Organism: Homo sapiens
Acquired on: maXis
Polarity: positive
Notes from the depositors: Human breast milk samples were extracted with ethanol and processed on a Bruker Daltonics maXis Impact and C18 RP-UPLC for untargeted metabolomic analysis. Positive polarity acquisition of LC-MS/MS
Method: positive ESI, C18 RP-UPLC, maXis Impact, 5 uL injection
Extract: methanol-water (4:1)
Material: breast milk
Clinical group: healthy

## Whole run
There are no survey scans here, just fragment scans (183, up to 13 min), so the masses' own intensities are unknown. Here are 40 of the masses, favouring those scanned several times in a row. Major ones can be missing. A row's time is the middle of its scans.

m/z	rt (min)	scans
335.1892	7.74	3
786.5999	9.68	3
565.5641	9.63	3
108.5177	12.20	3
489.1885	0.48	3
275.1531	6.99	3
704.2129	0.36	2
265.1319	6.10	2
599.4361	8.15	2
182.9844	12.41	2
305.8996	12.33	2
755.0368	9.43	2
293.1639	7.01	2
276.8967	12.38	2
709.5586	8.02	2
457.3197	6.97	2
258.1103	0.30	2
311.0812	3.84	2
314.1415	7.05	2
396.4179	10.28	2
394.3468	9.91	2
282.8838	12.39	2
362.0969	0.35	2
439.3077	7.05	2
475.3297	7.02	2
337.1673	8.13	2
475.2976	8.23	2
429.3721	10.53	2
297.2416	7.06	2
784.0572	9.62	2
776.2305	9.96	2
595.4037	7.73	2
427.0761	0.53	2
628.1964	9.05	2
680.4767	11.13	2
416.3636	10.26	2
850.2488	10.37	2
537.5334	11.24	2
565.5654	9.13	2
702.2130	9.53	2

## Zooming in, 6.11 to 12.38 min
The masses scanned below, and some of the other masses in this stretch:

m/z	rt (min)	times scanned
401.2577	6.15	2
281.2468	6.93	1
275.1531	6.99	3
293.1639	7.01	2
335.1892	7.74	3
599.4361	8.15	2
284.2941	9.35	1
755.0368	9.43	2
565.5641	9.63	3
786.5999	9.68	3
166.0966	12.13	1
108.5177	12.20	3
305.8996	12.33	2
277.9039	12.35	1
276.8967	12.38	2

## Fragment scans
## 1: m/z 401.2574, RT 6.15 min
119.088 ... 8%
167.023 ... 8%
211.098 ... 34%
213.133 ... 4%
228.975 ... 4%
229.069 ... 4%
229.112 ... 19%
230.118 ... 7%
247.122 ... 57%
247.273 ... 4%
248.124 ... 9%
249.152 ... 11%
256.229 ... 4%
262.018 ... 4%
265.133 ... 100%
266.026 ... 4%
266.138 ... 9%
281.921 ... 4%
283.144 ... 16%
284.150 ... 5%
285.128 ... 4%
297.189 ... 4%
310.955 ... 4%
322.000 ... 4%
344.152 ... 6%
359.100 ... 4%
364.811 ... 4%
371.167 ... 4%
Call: Tentative formulas, best first: C27H33N2O+ 0.17. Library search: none.

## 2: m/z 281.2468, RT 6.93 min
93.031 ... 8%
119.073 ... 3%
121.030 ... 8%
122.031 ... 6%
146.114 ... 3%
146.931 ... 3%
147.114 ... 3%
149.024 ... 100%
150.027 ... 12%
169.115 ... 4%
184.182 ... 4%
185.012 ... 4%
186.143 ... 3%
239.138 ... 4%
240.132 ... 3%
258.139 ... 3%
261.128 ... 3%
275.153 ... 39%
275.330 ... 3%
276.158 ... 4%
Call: Tentative composition C18H33O2+. The call may need more than this one scan. Much of the strong signal is not assigned to this ion.

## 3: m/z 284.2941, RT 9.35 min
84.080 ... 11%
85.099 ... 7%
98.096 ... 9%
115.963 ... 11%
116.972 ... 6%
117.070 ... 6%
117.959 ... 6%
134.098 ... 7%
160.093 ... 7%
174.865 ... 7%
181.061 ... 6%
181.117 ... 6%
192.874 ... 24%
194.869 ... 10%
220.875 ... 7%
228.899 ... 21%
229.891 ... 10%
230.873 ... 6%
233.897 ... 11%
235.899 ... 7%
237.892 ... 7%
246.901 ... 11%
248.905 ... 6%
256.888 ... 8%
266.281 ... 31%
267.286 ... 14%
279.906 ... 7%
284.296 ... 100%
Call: Tentative composition C18H38NO+.

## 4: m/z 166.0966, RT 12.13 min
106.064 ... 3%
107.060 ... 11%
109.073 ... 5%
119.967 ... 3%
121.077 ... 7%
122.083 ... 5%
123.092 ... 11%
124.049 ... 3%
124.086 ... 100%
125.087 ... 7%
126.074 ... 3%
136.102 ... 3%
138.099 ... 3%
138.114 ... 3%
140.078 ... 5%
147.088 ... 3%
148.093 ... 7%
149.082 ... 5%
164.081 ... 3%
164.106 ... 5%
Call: Likely formula C8H11N3O ([M+H]+, ion C8H12N3O+). A better scan would help confirm this.
Peak formulas, by exact mass:
- 107.060: C6H7N2+ (loss of C2H5NO)
- 123.092: C7H11N2+ (loss of HNCO)
- 124.086: C6H10N3+ (loss of C2H2O)
Possible structures for C8H11N3O [M+H]+ (probability):
- N-(4,6-dimethylpyrimidin-2-yl)acetamide, CC(=O)Nc1nc(C)cc(C)n1, p=15%
- none of these, p=85%

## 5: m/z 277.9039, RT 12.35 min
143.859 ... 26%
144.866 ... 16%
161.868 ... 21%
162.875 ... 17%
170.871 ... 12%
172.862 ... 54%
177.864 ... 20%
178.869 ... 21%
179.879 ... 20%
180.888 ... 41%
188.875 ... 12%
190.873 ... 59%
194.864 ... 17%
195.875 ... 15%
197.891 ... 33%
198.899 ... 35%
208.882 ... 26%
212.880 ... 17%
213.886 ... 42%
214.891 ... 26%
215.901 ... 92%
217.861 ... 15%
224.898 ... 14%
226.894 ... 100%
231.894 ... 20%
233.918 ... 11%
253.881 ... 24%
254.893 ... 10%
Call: Likely inorganic or metal-containing ion.

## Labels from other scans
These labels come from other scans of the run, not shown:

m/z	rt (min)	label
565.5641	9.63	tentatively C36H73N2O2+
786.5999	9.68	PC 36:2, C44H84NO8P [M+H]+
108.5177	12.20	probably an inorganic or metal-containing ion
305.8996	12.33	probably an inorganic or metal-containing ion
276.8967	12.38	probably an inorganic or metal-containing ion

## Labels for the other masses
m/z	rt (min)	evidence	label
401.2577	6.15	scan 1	no label
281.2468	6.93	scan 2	tentatively C18H33O2+ (the spectrum may be mixed)
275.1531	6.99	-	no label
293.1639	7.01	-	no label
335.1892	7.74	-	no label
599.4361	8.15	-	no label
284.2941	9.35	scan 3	tentatively C18H38NO+
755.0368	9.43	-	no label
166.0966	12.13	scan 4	probably C8H11N3O [M+H]+
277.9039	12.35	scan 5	probably an inorganic or metal-containing ion